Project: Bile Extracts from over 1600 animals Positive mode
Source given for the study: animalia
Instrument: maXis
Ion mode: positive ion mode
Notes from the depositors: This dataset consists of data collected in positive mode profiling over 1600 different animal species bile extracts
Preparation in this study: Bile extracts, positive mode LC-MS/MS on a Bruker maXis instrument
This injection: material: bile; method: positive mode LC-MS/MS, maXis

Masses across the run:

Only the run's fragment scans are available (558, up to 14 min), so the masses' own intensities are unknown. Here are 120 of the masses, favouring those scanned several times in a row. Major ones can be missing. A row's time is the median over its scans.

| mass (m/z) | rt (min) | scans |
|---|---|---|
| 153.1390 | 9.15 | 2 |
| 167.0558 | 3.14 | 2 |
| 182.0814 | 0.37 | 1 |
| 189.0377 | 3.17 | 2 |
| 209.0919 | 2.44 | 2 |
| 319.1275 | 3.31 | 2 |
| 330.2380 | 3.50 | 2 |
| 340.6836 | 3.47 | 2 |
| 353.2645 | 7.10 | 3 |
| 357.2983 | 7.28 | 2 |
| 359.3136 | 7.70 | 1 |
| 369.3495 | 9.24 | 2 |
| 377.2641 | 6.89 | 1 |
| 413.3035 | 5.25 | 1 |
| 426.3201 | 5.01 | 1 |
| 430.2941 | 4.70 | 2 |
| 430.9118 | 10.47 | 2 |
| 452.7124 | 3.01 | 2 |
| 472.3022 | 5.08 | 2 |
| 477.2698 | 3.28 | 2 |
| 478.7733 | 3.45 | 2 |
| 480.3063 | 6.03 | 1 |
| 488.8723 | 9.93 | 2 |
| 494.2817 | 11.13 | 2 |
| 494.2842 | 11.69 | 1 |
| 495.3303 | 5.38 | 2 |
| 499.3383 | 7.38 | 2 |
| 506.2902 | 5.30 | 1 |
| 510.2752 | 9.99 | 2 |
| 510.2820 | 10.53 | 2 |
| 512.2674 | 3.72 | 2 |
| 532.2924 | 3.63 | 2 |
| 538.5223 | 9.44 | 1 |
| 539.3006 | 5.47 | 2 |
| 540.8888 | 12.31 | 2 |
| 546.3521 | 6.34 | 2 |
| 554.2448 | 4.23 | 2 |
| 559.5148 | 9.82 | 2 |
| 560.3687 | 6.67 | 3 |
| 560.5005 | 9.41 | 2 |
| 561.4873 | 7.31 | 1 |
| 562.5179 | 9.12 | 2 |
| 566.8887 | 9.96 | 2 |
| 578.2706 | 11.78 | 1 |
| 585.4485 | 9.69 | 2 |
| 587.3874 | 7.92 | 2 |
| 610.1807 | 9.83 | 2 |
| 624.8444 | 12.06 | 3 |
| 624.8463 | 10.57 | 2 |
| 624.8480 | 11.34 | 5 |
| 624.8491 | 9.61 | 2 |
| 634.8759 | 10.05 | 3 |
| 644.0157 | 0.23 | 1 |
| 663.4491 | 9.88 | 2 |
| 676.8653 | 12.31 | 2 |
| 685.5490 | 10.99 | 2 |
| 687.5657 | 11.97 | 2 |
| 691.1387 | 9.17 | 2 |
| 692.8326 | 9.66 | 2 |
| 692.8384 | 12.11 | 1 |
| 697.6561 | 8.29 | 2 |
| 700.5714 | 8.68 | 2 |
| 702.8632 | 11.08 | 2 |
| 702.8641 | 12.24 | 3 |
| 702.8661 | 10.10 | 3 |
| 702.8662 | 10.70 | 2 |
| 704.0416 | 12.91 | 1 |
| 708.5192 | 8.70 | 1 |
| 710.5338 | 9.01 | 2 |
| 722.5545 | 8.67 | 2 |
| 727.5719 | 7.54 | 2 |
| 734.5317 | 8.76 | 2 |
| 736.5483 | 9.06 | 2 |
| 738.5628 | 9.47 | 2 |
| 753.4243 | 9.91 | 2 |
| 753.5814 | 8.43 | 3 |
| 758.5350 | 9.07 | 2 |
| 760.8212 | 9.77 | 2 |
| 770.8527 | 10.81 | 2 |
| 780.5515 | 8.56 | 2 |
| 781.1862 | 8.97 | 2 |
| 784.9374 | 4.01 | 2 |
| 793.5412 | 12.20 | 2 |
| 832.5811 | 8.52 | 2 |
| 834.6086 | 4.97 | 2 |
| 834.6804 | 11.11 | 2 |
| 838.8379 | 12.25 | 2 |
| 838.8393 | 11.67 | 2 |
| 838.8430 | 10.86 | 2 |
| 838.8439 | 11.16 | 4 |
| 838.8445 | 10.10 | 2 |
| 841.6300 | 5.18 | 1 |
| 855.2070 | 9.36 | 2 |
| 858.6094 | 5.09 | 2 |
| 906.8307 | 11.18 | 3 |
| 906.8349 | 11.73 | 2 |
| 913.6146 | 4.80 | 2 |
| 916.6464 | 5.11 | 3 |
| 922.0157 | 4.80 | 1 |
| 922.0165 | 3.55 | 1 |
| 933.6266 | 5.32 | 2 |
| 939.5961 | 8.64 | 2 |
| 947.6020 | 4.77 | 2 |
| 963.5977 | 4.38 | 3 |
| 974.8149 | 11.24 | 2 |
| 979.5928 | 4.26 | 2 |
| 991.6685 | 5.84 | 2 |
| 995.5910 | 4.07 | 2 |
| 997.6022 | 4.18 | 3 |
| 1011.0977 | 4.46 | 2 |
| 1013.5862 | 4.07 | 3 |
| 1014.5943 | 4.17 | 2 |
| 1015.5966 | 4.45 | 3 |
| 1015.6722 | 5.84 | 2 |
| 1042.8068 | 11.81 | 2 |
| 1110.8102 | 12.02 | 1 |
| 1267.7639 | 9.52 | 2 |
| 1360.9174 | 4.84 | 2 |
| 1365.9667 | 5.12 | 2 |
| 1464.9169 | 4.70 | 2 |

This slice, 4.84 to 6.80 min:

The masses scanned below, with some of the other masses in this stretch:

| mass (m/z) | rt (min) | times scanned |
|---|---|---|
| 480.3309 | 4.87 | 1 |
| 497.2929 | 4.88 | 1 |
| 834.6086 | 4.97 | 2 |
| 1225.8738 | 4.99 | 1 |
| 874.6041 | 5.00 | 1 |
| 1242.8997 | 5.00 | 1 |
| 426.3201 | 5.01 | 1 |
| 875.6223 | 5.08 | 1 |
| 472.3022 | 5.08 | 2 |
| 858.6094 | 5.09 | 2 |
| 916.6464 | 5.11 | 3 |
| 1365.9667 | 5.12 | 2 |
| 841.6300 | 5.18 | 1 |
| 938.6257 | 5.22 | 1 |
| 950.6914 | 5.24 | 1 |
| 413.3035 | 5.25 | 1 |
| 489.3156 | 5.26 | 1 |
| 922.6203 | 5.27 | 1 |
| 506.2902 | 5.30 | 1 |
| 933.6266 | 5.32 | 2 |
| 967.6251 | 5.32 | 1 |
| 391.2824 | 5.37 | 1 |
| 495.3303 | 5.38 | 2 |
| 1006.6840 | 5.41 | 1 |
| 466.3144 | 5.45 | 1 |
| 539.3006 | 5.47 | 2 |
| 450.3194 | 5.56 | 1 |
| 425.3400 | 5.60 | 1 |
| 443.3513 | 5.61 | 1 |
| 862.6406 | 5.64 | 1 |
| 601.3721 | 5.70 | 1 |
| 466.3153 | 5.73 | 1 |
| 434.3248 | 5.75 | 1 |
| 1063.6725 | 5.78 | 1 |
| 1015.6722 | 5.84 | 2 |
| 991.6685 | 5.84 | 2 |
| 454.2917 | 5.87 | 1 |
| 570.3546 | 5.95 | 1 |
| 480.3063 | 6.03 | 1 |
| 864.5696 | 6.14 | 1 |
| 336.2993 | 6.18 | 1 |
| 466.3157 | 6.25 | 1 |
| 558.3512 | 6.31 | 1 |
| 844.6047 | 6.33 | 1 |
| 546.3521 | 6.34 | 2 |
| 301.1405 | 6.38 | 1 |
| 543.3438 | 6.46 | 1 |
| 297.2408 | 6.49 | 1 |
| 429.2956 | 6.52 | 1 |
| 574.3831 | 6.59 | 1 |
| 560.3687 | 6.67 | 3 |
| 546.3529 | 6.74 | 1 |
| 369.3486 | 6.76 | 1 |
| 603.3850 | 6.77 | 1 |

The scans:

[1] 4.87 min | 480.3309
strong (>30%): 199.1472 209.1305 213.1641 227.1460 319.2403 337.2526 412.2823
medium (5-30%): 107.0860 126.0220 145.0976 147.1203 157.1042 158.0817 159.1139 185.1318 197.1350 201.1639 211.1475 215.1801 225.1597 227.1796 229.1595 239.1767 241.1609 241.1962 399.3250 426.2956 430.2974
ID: [M+H]+ of C27H45NO6. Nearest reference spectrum Ala-CA, CC(NC(=O)CCC(C)C1CCC2C3C(O)CC4CC(O)CCC4(C)C3CC(O)C12C)C(=O)O; the fit is partial, so an isomer is as likely.
Fragment ions: 426.2956 = C24H42O6+•; 337.2526 = C24H33O+; 319.2403 = C24H31+; 229.1595 = C16H21O+; 227.1796 = C17H23+; 213.1641 = C16H21+; 211.1475 = C16H19+; 201.1639 = C15H21+; 199.1472 = C15H19+; 185.1318 = C14H17+; 107.0860 = C8H11+

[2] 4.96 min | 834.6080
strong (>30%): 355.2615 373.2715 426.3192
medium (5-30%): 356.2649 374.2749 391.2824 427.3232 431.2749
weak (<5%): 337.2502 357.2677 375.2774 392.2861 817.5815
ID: The ion is C48H84NO10+.
Fragment ions: 431.2749 = C33H35+; 426.3192 = C24H44NO5+; 391.2824 = C24H39O4+; 373.2715 = C24H37O3+; 355.2615 = C24H35O2+; 337.2502 = C24H33O+

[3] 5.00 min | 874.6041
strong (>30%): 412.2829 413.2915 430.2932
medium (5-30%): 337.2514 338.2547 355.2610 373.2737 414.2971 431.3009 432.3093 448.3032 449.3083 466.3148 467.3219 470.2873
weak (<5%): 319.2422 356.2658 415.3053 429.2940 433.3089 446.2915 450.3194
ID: The ion is C50H84NO11+. This ion alone may not settle the call.
Fragment ions: 470.2873 = C28H40NO5+; 467.3219 = C23H47O9+; 466.3148 = C26H44NO6+; 448.3032 = C26H42NO5+; 432.3093 = C26H42NO4+; 431.3009 = C23H43O7+; 430.2932 = C26H40NO4+; 412.2829 = C26H38NO3+; 373.2737 = C24H37O3+; 355.2610 = C24H35O2+; 337.2514 = C24H33O+; 319.2422 = C24H31+

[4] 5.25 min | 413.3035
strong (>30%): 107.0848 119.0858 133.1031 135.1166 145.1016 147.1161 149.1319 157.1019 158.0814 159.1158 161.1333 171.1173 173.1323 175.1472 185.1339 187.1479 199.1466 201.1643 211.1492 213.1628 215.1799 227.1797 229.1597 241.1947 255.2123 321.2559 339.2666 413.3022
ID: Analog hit: a known compound | CC(CC(O)C(=O)O)C1CCC2C3CCC4CC(O)CCC4(C)C3CCC12C | [M+H-2H2O]+ | delta +56.0262 | +C3H4O. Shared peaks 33, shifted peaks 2. That gives C27H41O3+. Treat the relationship as a lead only.
Fragment ions: 413.3022 = precursor; 339.2666 = C24H35O+ loss of C3H6O2; 321.2559 = C24H33+ loss of C3H8O3; 241.1947 = C18H25+; 229.1597 = C16H21O+; 227.1797 = C17H23+; 215.1799 = C16H23+; 213.1628 = C16H21+; 201.1643 = C15H21+; 199.1466 = C15H19+; 187.1479 = C14H19+; 175.1472 = C13H19+; 173.1323 = C13H17+; 171.1173 = C13H15+; 159.1158 = C12H15+; 149.1319 = C11H17+; 147.1161 = C11H15+; 145.1016 = C11H13+; 135.1166 = C10H15+; 119.0858 = C9H11+; 107.0848 = C8H11+

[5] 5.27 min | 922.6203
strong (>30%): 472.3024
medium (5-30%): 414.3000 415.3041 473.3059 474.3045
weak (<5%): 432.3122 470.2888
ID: Best ion formula, uncertain: C52H86N2NaO10+. The selected precursor is its M+1 isotope peak.

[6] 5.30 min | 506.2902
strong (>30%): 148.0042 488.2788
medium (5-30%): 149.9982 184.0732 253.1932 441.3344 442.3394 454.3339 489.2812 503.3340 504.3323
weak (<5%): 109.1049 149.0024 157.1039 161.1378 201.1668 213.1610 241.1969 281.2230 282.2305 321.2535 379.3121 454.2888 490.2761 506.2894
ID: Likely formula C26H45NO5S ([M+Na]+, ion C26H45NNaO5S+). Class: Steroids and steroid derivatives.
Fragment ions: 506.2894 = precursor; 488.2788 = C26H43NNaO4S+ loss of H2O; 149.9982 = C5H5NNaOS+; 148.0042 = C2H7NNaO3S+
Structure candidates for C26H45NO5S [M+Na]+, most likely first: CC(CCC(=O)NCCS(=O)(=O)O)C1CCC2C3C(O)CC4CCCCC4(C)C3CCC12C (8%); CC(CCC(=O)NCCS(=O)(=O)O)C1CCC2C3CCC4CC(O)CCC4(C)C3CC(C)C12 (4%); something else (88%)

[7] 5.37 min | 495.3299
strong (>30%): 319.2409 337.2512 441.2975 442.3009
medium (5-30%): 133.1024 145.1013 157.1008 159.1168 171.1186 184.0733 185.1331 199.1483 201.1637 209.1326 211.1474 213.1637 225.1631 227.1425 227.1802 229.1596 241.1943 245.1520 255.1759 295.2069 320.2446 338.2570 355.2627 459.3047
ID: [M+H]+ of C28H46O7; best candidate, uncertain: CCOC(=O)COC(=O)CCC(C)C1CCC2C3C(O)CC4CC(O)CCC4(C)C3CC(O)C12C.
Fragment ions: 441.2975 = C28H41O4+ loss of 3 H2O; 245.1520 = C16H21O2+; 241.1943 = C18H25+; 229.1596 = C16H21O+; 227.1802 = C17H23+; 227.1425 = C16H19O+; 225.1631 = C17H21+; 213.1637 = C16H21+; 211.1474 = C16H19+; 209.1326 = C16H17+; 201.1637 = C15H21+; 199.1483 = C15H19+; 185.1331 = C14H17+; 159.1168 = C12H15+; 157.1008 = C12H13+; 145.1013 = C11H13+
Structure candidates for C28H46O7 [M+H]+, most likely first: CCOC(=O)COC(=O)CCC(C)C1CCC2C3C(O)CC4CC(O)CCC4(C)C3CC(O)C12C (56%); CC(CCCOC(=O)CCC(=O)O)C1CCC2C3C(O)CC4CC(O)CCC4(C)C3CC(O)C12C (4%); CCOC(=O)OC1CCC2(C)C(C1)CC(O)C1C2CC(O)C2(C)C(C(C)CCC(=O)OC)CCC12 (4%); something else (36%)

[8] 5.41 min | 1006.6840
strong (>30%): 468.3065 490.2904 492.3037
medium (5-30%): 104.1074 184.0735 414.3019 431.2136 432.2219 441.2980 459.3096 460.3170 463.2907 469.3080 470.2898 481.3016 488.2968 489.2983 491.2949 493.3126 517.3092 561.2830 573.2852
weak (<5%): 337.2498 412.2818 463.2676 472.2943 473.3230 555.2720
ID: Elutes with scan 7, and together they fit one molecule, C28H46O7, as [M+H]+ there and [2M+NH4]+ here. The ion is then C56H96NO14+.
Fragment ions: 517.3092 = C37H41O2+; 493.3126 = C28H45O7+; 492.3037 = C35H40O2+•; 490.2904 = C28H42O7+•; 481.3016 = C23H45O10+; 473.3230 = C29H45O5+; 470.2898 = C28H40NO5+; 468.3065 = C26H44O7+•; 463.2907 = C23H43O9+; 463.2676 = C26H39O7+; 459.3096 = C28H43O5+; 441.2980 = C28H41O4+; 432.2219 = C20H34NO9+; 414.3019 = C26H40NO3+; 412.2818 = C26H38NO3+; 337.2498 = C24H33O+; 104.1074 = C5H14NO+

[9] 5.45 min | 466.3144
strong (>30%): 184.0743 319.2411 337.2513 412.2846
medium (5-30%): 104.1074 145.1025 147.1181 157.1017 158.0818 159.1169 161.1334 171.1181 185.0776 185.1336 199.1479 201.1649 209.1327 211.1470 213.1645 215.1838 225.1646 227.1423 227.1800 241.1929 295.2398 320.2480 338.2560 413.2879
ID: C26H44NO6+ fits the precursor's mass; [M+H]+ of C26H43NO6. Structure not assigned.
Fragment ions: 412.2846 = C26H38NO3+ loss of 3 H2O; 337.2513 = C24H33O+; 319.2411 = C24H31+; 227.1800 = C17H23+; 227.1423 = C16H19O+; 225.1646 = C17H21+; 213.1645 = C16H21+; 211.1470 = C16H19+; 209.1327 = C16H17+; 199.1479 = C15H19+; 159.1169 = C12H15+; 158.0818 = C7H12NO3+; 157.1017 = C12H13+; 104.1074 = C5H14NO+

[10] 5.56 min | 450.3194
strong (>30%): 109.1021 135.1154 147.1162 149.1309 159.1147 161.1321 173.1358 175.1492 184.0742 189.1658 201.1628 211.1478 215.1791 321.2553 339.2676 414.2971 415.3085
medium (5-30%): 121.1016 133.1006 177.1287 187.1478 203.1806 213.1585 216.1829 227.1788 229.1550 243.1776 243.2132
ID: Tentative: glycodeoxycholic acid (C26H43NO5, [M+H]+), C1C2C(CCC3CC(O)CCC32C)C2CCC(C(C)CCC(=O)NCC(=O)O)C2(C)C1O, or a close isomer.
Fragment ions: 414.2971 = C26H40NO3+ loss of 2 H2O; 339.2676 = C24H35O+; 321.2553 = C24H33+; 227.1788 = C17H23+; 215.1791 = C16H23+; 211.1478 = C16H19+; 201.1628 = C15H21+; 187.1478 = C14H19+; 161.1321 = C12H17+; 147.1162 = C11H15+; 133.1006 = C10H13+; 121.1016 = C9H13+

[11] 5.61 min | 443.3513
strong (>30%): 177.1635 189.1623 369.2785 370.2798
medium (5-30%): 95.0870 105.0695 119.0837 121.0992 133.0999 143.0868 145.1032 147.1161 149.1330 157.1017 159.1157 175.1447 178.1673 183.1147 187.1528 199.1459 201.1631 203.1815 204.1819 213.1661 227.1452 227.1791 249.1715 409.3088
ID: The ion is C29H47O3+.
Fragment ions: 409.3088 = C28H41O2+; 369.2785 = C25H37O2+ loss of C4H10O; 227.1791 = C17H23+; 201.1631 = C15H21+; 189.1623 = C14H21+; 177.1635 = C13H21+; 159.1157 = C12H15+; 157.1017 = C12H13+; 149.1330 = C11H17+; 147.1161 = C11H15+; 133.0999 = C10H13+; 105.0695 = C8H9+

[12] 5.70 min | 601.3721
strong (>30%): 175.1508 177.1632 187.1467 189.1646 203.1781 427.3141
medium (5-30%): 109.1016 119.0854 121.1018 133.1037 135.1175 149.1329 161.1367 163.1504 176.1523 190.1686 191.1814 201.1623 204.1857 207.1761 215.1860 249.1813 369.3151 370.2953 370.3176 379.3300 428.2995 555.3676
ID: The ion is C35H53O8+.
Fragment ions: 555.3676 = C34H51O6+ loss of CH2O2; 369.3151 = C26H41O+; 204.1857 = C15H24+•; 203.1781 = C15H23+; 201.1623 = C15H21+; 187.1467 = C14H19+; 177.1632 = C13H21+; 149.1329 = C11H17+; 135.1175 = C10H15+; 121.1018 = C9H13+; 119.0854 = C9H11+; 109.1016 = C8H13+

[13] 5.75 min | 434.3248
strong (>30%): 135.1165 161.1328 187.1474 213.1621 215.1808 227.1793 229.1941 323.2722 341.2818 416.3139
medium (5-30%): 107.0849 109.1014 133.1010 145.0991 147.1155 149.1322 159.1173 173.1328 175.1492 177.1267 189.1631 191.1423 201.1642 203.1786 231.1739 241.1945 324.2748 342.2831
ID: Level 3: C26H43NO4 | [M+H]+ | Glycolithocholic acid or isomer | CC(CCC(=O)NCC(=O)O)C1CCC2C3CCC4CC(O)CCC4(C)C3CCC12C.
Fragment ions: 416.3139 = C26H42NO3+ loss of H2O; 341.2818 = C24H37O+ loss of C2H7NO3; 323.2722 = C24H35+; 241.1945 = C18H25+; 227.1793 = C17H23+; 213.1621 = C16H21+; 203.1786 = C15H23+; 201.1642 = C15H21+; 189.1631 = C14H21+; 187.1474 = C14H19+; 173.1328 = C13H17+; 161.1328 = C12H17+; 159.1173 = C12H15+; 149.1322 = C11H17+; 147.1155 = C11H15+; 135.1165 = C10H15+; 133.1010 = C10H13+; 109.1014 = C8H13+; 107.0849 = C8H11+

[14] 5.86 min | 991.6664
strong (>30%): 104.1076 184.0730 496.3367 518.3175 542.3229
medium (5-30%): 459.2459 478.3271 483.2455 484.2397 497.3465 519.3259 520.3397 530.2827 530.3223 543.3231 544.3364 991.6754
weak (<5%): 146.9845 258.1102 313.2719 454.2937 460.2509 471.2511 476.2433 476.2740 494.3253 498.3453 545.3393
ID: The ion is C48H101N2O14P2+.
Fragment ions: 991.6754 = precursor; 496.3367 = C24H51NO7P+; 478.3271 = C24H49NO6P+; 184.0730 = C5H15NO4P+; 104.1076 = C5H14NO+

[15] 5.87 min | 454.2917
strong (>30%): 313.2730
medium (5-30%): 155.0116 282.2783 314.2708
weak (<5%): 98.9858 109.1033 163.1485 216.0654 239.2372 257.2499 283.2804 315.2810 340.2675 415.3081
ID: lysophosphatidylethanolamine; LPE 16:0; C21H44NO7P; [M+H]+. The spectrum gives chain length, not branching or attachment site.
Fragment ions: 313.2730 = C19H37O3+; 282.2783 = C18H36NO+

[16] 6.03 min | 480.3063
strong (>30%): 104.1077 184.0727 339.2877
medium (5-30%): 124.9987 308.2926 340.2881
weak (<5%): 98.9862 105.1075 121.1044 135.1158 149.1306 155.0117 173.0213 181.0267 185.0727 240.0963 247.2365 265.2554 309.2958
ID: The ion is C23H47NO7P+.
Fragment ions: 339.2877 = C21H39O3+; 308.2926 = C20H38NO+; 184.0727 = C5H15NO4P+; 124.9987 = C2H6O4P+; 104.1077 = C5H14NO+

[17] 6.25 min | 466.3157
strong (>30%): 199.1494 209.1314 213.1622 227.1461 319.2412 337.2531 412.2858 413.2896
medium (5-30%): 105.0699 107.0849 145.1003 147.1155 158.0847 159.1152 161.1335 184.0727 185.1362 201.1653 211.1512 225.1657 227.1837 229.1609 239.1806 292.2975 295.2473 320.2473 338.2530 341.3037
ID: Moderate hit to glycocholic acid, CC(CCC(=O)NCC(=O)O)C1CCC2C3C(O)CC4CC(O)CCC4(C)C3CC(O)C12C; C26H43NO6 as [M+H]+. The formula is firmer than the structure.
Fragment ions: 412.2858 = C26H38NO3+ loss of 3 H2O; 338.2530 = C16H36NO6+; 337.2531 = C24H33O+; 319.2412 = C24H31+; 213.1622 = C16H21+; 209.1314 = C16H17+; 147.1155 = C11H15+; 145.1003 = C11H13+; 107.0849 = C8H11+; 105.0699 = C8H9+

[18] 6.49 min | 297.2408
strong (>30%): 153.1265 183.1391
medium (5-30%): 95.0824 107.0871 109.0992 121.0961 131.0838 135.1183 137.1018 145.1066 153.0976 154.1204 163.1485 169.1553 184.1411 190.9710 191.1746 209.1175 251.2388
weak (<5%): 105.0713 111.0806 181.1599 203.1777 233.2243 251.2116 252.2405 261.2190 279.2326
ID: Best ion formula, uncertain: C18H33O3+. A better scan would help confirm this.

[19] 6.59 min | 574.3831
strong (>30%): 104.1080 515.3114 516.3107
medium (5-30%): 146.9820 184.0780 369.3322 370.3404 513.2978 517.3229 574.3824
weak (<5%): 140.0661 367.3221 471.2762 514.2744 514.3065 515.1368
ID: A weak lead: LPC 20:0, C28H58NO7P, [M+Na]+. A better scan would help confirm this.
Fragment ions: 574.3824 = precursor; 517.3229 = C25H51NaO7P+ loss of C3H7N; 515.3114 = C25H49NaO7P+ loss of C3H9N; 146.9820 = C2H5NaO4P+

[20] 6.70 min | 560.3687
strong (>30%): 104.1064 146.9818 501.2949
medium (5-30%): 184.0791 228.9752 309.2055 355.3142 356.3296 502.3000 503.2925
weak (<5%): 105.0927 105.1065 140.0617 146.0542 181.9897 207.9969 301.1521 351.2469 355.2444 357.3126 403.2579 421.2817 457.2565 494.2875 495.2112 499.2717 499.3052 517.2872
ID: A weak lead: LPC 19:0, C27H56NO7P, [M+Na]+.
Fragment ions: 501.2949 = C24H47NaO7P+ loss of C3H9N; 146.9818 = C2H5NaO4P+; 104.1064 = C5H14NO+

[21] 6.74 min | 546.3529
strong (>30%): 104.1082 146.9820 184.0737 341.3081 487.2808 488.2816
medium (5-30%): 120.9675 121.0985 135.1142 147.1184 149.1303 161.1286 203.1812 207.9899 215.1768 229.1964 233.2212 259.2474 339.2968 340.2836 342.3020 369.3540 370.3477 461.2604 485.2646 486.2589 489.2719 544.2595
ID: Probably LPC 18:0, C26H54NO7P, as [M+Na]+. A better scan would help confirm this.
Fragment ions: 487.2808 = C23H45NaO7P+ loss of C3H9N; 461.2604 = C21H43NaO7P+ loss of C5H11N; 341.3081 = C24H39N+•; 146.9820 = C2H5NaO4P+; 120.9675 = C2H2O4P+

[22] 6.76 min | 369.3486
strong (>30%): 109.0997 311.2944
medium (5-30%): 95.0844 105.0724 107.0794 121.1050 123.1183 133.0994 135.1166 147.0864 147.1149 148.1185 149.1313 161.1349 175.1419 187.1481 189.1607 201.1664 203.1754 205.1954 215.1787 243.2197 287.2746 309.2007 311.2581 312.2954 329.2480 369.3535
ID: The ion is C27H45+. A better scan would help confirm this. Much of the strong signal is not assigned to this ion.

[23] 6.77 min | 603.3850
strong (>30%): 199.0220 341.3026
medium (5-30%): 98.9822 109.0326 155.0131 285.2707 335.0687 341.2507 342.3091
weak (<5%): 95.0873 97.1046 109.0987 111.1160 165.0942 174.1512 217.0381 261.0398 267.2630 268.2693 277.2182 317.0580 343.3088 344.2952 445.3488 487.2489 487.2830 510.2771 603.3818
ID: Best ion formula, uncertain: C33H56NaO8+.
Fragment ions: 603.3818 = precursor; 445.3488 = C25H49O6+; 341.3026 = C21H41O3+

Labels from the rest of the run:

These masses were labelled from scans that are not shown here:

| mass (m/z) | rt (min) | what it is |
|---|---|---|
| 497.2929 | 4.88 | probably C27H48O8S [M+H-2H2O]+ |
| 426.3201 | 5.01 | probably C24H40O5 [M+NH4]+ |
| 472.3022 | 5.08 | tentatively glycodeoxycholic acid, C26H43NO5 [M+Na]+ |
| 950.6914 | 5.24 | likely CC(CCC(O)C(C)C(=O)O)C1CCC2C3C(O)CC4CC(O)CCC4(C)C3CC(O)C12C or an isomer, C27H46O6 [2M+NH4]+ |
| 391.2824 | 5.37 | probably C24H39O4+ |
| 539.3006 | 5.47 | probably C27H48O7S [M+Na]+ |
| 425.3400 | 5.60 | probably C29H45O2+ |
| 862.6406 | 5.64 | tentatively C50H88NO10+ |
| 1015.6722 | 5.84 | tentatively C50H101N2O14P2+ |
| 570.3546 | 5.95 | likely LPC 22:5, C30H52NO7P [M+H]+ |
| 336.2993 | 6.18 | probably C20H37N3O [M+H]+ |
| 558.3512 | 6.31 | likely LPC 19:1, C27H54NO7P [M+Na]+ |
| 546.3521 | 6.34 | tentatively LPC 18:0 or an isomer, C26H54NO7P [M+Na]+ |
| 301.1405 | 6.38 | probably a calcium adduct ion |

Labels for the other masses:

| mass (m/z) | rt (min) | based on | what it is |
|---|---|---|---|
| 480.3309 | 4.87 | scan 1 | tentatively Ala-CA or an isomer, C27H45NO6 [M+H]+ |
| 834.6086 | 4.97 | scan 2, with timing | probably [2M+NH4]+ of the molecule that gives 426.3201 (C24H40O5) |
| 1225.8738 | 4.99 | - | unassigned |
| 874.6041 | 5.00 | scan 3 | probably C50H84NO11+ |
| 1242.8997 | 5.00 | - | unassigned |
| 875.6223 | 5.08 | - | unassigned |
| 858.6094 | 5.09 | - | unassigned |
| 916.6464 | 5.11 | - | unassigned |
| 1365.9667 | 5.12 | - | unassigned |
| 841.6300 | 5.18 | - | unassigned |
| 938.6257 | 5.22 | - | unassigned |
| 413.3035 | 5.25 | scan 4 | C27H41O3+ |
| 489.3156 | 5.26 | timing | probably [M+Na]+ of the molecule that gives 950.6914 (C27H46O6) |
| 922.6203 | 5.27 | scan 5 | perhaps an isotope peak of C52H86N2NaO10+ |
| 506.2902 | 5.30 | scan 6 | probably C26H45NO5S [M+Na]+ |
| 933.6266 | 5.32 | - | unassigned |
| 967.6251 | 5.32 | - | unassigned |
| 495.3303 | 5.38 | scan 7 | tentatively CCOC(=O)COC(=O)CCC(C)C1CCC2C3C(O)CC4CC(O)CCC4(C)C3CC(O)C12C, C28H46O7 [M+H]+ |
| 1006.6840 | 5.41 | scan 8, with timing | probably [2M+NH4]+ of the molecule that gives 495.3303 (C28H46O7) |
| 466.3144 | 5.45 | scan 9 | probably C26H43NO6 [M+H]+ |
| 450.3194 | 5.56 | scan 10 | tentatively glycodeoxycholic acid or an isomer, C26H43NO5 [M+H]+ |
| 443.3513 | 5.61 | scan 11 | C29H47O3+ |
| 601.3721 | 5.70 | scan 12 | C35H53O8+ |
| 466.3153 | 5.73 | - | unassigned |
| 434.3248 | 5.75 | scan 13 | tentatively Glycolithocholic acid or an isomer, C26H43NO4 [M+H]+ |
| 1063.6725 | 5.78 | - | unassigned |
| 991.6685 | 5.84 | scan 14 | C48H101N2O14P2+ |
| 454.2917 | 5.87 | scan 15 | LPE 16:0, C21H44NO7P [M+H]+ |
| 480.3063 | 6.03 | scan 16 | C23H47NO7P+ |
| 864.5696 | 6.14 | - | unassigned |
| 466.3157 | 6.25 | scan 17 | tentatively glycocholic acid or an isomer, C26H43NO6 [M+H]+ |
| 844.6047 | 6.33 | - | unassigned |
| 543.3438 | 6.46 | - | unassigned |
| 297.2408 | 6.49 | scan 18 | tentatively C18H33O3+ |
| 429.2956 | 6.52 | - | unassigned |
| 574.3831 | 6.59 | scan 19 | tentatively LPC 20:0, C28H58NO7P [M+Na]+ |
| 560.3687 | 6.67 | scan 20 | tentatively LPC 19:0, C27H56NO7P [M+Na]+ |
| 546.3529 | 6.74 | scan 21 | likely LPC 18:0, C26H54NO7P [M+Na]+ |
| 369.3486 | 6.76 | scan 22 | probably C27H45+ (the spectrum may be mixed) |
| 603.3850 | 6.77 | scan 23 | tentatively C33H56NaO8+ |

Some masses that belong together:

- At 5.01 min, 2 masses probably come from one molecule, C24H40O5: 426.3201 [M+NH4]+ and 834.6086 [2M+NH4]+.
- At 5.24 min, 2 masses probably come from one molecule, likely CC(CCC(O)C(C)C(=O)O)C1CCC2C3C(O)CC4CC(O)CCC4(C)C3CC(O)C12C or an isomer (C27H46O6): 950.6914 [2M+NH4]+ and 489.3156 [M+Na]+.
- At 5.38 min, 2 masses probably come from one molecule, tentatively CCOC(=O)COC(=O)CCC(C)C1CCC2C3C(O)CC4CC(O)CCC4(C)C3CC(O)C12C (C28H46O7): 495.3303 [M+H]+ and 1006.6840 [2M+NH4]+.